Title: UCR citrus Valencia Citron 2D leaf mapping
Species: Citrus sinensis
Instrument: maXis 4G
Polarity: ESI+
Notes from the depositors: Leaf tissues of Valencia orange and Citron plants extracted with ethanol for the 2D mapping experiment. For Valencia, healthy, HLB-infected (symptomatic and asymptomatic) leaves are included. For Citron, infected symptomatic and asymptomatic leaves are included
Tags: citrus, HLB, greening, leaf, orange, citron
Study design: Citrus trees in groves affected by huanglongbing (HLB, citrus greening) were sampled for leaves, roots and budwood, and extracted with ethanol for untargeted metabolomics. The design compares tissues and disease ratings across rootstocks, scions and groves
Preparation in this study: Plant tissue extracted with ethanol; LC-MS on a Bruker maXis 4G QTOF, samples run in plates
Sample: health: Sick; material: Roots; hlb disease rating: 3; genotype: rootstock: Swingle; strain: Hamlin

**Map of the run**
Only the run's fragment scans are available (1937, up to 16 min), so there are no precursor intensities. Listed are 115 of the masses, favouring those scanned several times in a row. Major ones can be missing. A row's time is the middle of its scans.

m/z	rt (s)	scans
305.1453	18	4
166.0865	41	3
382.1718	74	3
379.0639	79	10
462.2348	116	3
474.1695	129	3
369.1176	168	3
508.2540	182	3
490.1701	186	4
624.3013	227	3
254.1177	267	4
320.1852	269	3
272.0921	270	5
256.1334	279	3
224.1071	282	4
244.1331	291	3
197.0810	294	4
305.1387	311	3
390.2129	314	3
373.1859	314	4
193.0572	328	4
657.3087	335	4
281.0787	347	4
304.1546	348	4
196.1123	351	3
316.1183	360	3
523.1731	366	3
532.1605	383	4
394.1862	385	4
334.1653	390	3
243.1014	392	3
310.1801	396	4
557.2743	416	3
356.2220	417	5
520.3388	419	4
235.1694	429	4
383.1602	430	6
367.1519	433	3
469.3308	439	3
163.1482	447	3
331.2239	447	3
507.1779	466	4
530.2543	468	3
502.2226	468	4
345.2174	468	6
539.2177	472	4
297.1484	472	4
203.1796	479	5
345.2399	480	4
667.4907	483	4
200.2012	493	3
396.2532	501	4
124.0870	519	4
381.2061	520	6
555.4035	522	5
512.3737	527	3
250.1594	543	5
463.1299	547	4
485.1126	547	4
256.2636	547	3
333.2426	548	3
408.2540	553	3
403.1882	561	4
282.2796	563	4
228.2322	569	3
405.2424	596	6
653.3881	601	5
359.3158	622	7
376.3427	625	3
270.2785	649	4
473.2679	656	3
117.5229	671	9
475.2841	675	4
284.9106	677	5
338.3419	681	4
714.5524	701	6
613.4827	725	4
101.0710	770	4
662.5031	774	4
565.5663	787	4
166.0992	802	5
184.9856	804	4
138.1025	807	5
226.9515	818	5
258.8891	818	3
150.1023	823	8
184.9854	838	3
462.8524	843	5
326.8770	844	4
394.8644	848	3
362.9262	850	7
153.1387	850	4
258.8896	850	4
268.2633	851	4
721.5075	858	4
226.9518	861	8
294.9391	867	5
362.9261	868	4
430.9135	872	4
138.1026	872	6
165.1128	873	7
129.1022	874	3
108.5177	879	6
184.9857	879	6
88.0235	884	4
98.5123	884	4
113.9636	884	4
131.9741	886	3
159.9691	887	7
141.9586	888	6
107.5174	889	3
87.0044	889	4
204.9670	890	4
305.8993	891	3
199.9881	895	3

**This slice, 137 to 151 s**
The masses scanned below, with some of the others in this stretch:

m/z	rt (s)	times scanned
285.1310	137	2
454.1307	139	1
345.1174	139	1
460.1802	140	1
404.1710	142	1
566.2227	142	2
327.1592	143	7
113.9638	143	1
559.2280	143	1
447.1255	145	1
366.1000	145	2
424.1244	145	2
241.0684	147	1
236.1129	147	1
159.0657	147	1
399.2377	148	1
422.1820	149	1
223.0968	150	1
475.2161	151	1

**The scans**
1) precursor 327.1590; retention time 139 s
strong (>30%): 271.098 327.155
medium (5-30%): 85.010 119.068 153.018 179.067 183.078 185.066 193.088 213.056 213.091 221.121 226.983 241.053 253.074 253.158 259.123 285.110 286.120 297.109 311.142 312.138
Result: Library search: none. No formula scored well. Mass differences fit C3H6 to 285.110, C4H8 to 271.098, C2H2O3 to 253.158.

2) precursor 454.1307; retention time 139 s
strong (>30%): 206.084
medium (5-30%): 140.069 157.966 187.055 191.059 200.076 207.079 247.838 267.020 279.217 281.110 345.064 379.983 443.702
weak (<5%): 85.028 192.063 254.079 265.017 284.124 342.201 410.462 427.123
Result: Ion formula probably C20H24NO11+. A better scan would help confirm this. Some main peaks are unassigned, so the spectrum may be mixed.

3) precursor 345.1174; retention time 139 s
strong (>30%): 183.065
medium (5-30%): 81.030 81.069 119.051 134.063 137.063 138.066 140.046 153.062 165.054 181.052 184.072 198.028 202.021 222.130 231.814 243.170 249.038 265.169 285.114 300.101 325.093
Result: Ion C15H21O9+, likely [M+H]+ of C15H20O9; structure open. Confidence 0.82. Likely class: Organooxygen compounds.
Annotated peaks:
81.069: C6H9+
165.054: C9H9O3+ (C6H12O6 lost)
183.065: C9H11O4+ (C6H10O5 lost)
249.038: C12H9O6+

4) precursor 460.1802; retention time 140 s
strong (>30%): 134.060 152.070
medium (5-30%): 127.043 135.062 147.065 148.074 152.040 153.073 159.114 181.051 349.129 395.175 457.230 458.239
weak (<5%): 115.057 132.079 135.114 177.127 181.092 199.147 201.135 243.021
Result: Ion C20H30NO11+, likely [M+H]+ of C20H29NO11; structure open. Confidence 0.81.
Annotated peaks:
134.060: C8H8NO+
147.065: C6H11O4+
152.070: C8H10NO2+
177.127: C12H17O+
181.051: C9H9O4+
199.147: C15H19+
349.129: C18H21O7+

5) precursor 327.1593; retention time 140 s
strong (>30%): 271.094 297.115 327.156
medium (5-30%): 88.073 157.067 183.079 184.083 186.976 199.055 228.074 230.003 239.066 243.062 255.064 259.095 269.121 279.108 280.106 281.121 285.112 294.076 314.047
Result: Ion formula probably C20H23O4+.

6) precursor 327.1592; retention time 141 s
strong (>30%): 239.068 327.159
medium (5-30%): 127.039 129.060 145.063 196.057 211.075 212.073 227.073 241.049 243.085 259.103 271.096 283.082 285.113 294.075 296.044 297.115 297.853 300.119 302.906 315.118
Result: Ion formula probably C20H23O4+.

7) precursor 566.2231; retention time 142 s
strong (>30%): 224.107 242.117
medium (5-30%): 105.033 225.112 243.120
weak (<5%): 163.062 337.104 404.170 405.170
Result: Ion C27H36NO12+, likely [M+H]+ of C27H35NO12; structure open. Confidence 0.90.
Annotated peaks:
105.033: C7H5O+
224.107: C15H14NO+
242.117: C15H16NO2+
404.170: C21H26NO7+ (C6H10O5 lost)

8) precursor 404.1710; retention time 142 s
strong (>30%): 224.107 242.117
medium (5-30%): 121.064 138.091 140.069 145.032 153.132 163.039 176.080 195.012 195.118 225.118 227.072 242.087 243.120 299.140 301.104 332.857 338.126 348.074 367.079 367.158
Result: Ion formula probably C21H26NO7+. Confidence 0.63.
Annotated peaks:
121.064: C8H9O+
138.091: C8H12NO+
163.039: C9H7O3+
195.118: C15H15+
224.107: C15H14NO+ (C6H12O6 lost)
227.072: C14H11O3+ (C7H15NO4 lost)
242.117: C15H16NO2+ (C6H10O5 lost)

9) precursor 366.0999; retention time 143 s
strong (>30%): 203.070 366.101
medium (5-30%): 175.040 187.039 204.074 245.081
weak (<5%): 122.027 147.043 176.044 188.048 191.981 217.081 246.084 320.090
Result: The ion is C17H20NO6S+. Confidence 0.98. Likely class: Coumarins and derivatives.
Annotated peaks:
175.040: C10H7O3+ (C7H13NO3S lost)
187.039: C11H7O3+ (C6H13NO3S lost)
203.070: C12H11O3+ (C5H9NO3S lost)
245.081: C14H13O4+ (C3H7NO2S lost)
366.101: C17H20NO6S+ (precursor)

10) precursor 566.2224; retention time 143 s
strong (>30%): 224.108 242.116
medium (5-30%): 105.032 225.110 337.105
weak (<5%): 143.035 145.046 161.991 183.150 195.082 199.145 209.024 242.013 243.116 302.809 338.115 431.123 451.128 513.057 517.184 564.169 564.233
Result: Ion C27H36NO12+, likely [M+H]+ of C27H35NO12; structure open. Confidence 0.86.
Annotated peaks:
105.032: C7H5O+
224.108: C15H14NO+
242.116: C15H16NO2+

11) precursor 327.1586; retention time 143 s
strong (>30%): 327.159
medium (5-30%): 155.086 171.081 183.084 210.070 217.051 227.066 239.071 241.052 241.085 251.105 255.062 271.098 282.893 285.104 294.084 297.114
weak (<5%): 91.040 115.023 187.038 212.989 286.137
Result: The ion is C20H23O4+.

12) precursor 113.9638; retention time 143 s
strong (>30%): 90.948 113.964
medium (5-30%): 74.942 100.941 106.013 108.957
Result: Reads as inorganic or metal-containing ion. A better scan would help confirm this. Confidence 0.63.

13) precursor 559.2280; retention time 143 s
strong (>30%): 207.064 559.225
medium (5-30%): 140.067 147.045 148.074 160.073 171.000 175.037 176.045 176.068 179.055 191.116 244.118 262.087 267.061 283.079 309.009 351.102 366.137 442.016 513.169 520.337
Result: Ion C28H35N2O10+, likely [M+H]+ of C28H34N2O10; structure open. A better scan would help confirm this. Confidence 0.75.
Ranked candidates for C28H34N2O10 [M+H]+:
CNCCc1c[nH]c2ccc(OC3OC(COC(=O)C=Cc4cc(OC)c(O)c(OC)c4)C(O)C(O)C3O)cc12 (in silico) (0.12)
something else (0.88)
Annotated peaks:
148.074: C9H10NO+
179.055: C6H11O6+
191.116: C11H15N2O+
207.064: C11H11O4+
244.118: C11H18NO5+
262.087: C17H12NO2+
267.061: C11H11N2O6+
351.102: C12H19N2O10+
366.137: C14H24NO10+ (C14H11N lost)
559.225: C28H35N2O10+ (precursor)

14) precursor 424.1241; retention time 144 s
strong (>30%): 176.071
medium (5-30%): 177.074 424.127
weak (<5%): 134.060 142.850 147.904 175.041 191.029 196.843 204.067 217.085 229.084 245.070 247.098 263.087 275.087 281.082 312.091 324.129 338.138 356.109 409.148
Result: Ion C19H22NO10+, likely [M+H]+ of C19H21NO10; structure open. Confidence 0.81.
Ranked candidates for C19H21NO10 [M+H]+:
Cn1c(=O)cc(OC2OC(COC(=O)CC(=O)O)C(O)C(O)C2O)c2ccccc21 (in silico) (0.14)
something else (0.86)
Annotated peaks:
176.071: C10H10NO2+
424.127: C19H22NO10+ (precursor)

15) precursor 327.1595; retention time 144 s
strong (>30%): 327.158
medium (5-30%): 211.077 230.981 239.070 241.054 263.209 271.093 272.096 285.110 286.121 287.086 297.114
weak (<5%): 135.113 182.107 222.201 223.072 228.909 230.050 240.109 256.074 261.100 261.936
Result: Ion C20H23O4+, likely [M+H]+ of C20H22O4; structure open.

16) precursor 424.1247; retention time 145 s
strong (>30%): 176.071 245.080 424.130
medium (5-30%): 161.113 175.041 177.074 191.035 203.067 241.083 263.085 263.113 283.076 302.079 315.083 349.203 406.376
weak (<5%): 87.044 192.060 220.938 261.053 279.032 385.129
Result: Ion C19H22NO10+, likely [M+H]+ of C19H21NO10; structure open. A better scan would help confirm this. Confidence 0.77.
Ranked candidates for C19H21NO10 [M+H]+:
Cn1c(=O)cc(OC2OC(COC(=O)CC(=O)O)C(O)C(O)C2O)c2ccccc21 (in silico) (0.10)
something else (0.90)
Annotated peaks:
87.044: C4H7O2+
176.071: C10H10NO2+
191.035: C10H7O4+
245.080: C14H13O4+ (C5H9NO6 lost)
261.053: C17H9O3+

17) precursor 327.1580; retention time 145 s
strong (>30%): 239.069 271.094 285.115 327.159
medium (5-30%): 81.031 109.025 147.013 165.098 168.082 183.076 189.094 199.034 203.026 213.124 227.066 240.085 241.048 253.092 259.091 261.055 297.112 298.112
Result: Ion formula probably C20H23O4+.

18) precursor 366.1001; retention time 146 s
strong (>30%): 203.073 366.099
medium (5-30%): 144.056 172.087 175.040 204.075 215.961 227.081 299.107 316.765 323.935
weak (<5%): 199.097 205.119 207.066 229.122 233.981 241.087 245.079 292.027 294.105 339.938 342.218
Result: The ion is C17H20NO6S+. Confidence 0.96. Likely class: Coumarins and derivatives. A better scan would help confirm this.
Annotated peaks:
175.040: C10H7O3+ (C7H13NO3S lost)
199.097: C10H15O4+ (C7H5NO2S lost)
203.073: C9H15O3S+ (C8H5NO3 lost)
207.066: C11H11O4+ (C6H9NO2S lost)
229.122: C15H17O2+ (C2H3NO4S lost)
241.087: C15H13O3+ (C2H7NO3S lost)
245.079: C14H13O4+ (C3H7NO2S lost)
292.027: C13H10NO5S+ (C4H10O lost)
366.099: C17H20NO6S+ (precursor)

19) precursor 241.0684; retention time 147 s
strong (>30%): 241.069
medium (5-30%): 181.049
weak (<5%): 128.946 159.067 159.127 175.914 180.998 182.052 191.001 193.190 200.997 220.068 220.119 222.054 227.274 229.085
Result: [M+Na]+ of C9H14O6; a weak lead is triacetin, CC(=O)OCC(COC(C)=O)OC(C)=O or something close to it.

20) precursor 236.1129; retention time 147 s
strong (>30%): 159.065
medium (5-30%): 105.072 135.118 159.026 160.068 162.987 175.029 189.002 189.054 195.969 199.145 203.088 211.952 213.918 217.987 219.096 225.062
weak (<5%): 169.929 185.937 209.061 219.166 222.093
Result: Comes out with scan 19, and together they fit one molecule, C9H14O6, as [M+Na]+ there and [M+NH4]+ here. Likely triacetin, CC(=O)OCC(COC(C)=O)OC(C)=O (C9H14O6, [M+NH4]+). A better scan would help confirm this. Confidence 0.84.
Ranked candidates for C9H14O6 [M+NH4]+:
triacetin, CC(=O)OCC(COC(C)=O)OC(C)=O (0.84)
something else (0.16)
Annotated peaks:
159.065: C7H11O4+ (C2H7NO2 lost)

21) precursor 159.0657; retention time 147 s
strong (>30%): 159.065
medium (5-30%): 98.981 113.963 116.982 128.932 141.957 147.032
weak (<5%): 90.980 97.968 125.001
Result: Ion formula probably C7H11O4+. A better scan would help confirm this.

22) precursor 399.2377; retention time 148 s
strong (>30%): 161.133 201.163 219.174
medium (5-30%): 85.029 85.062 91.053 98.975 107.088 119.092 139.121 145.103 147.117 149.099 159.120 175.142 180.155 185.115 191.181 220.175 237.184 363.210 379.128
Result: Ion C21H35O7+, likely [M+H]+ of C21H34O7; structure open. Confidence 0.71.
Annotated peaks:
85.029: C4H5O2+
91.053: C7H7+
147.117: C11H15+
161.133: C12H17+
201.163: C15H21+ (C6H14O7 lost)
219.174: C15H23O+ (C6H12O6 lost)
237.184: C15H25O2+ (C6H10O5 lost)

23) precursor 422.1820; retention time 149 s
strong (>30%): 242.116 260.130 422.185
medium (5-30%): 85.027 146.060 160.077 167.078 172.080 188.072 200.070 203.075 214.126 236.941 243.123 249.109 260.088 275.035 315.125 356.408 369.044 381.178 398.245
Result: Ion C21H28NO8+, likely [M+H]+ of C21H27NO8; structure open. Confidence 0.92. Likely class: Quinolines and derivatives. A better scan would help confirm this.
Annotated peaks:
146.060: C9H8NO+
188.072: C11H10NO2+
200.070: C12H10NO2+
242.116: C15H16NO2+ (C6H12O6 lost)
243.123: C12H19O5+ (C9H9NO3 lost)
260.130: C15H18NO3+ (C6H10O5 lost)
315.125: C18H19O5+ (C3H9NO3 lost)
422.185: C21H28NO8+ (precursor)

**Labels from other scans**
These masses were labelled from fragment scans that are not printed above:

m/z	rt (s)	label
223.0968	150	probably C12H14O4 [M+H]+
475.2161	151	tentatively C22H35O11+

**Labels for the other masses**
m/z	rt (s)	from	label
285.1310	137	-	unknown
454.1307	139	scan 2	tentatively C20H24NO11+ (the spectrum may be mixed)
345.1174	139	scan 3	probably C15H20O9 [M+H]+
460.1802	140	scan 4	probably C20H29NO11 [M+H]+
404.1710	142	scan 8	tentatively C21H26NO7+
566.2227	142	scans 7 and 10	probably C27H35NO12 [M+H]+
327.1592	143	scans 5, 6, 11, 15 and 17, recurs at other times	probably C20H22O4 [M+H]+ (perhaps background, or a peak's tail)
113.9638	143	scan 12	probably an inorganic or metal-containing ion
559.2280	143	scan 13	probably C28H34N2O10 [M+H]+
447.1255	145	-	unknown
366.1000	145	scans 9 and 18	C17H20NO6S+
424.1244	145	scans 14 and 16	probably C19H21NO10 [M+H]+
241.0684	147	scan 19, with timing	probably [M+Na]+ of the molecule that gives 236.1129 (likely triacetin)
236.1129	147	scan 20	likely triacetin, C9H14O6 [M+NH4]+
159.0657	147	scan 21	tentatively C7H11O4+
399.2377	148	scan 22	probably C21H34O7 [M+H]+
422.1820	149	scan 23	probably C21H27NO8 [M+H]+

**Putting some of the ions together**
- At 147 s, 2 masses probably come from one molecule, likely triacetin (C9H14O6): 236.1129 [M+NH4]+ and 241.0684 [M+Na]+.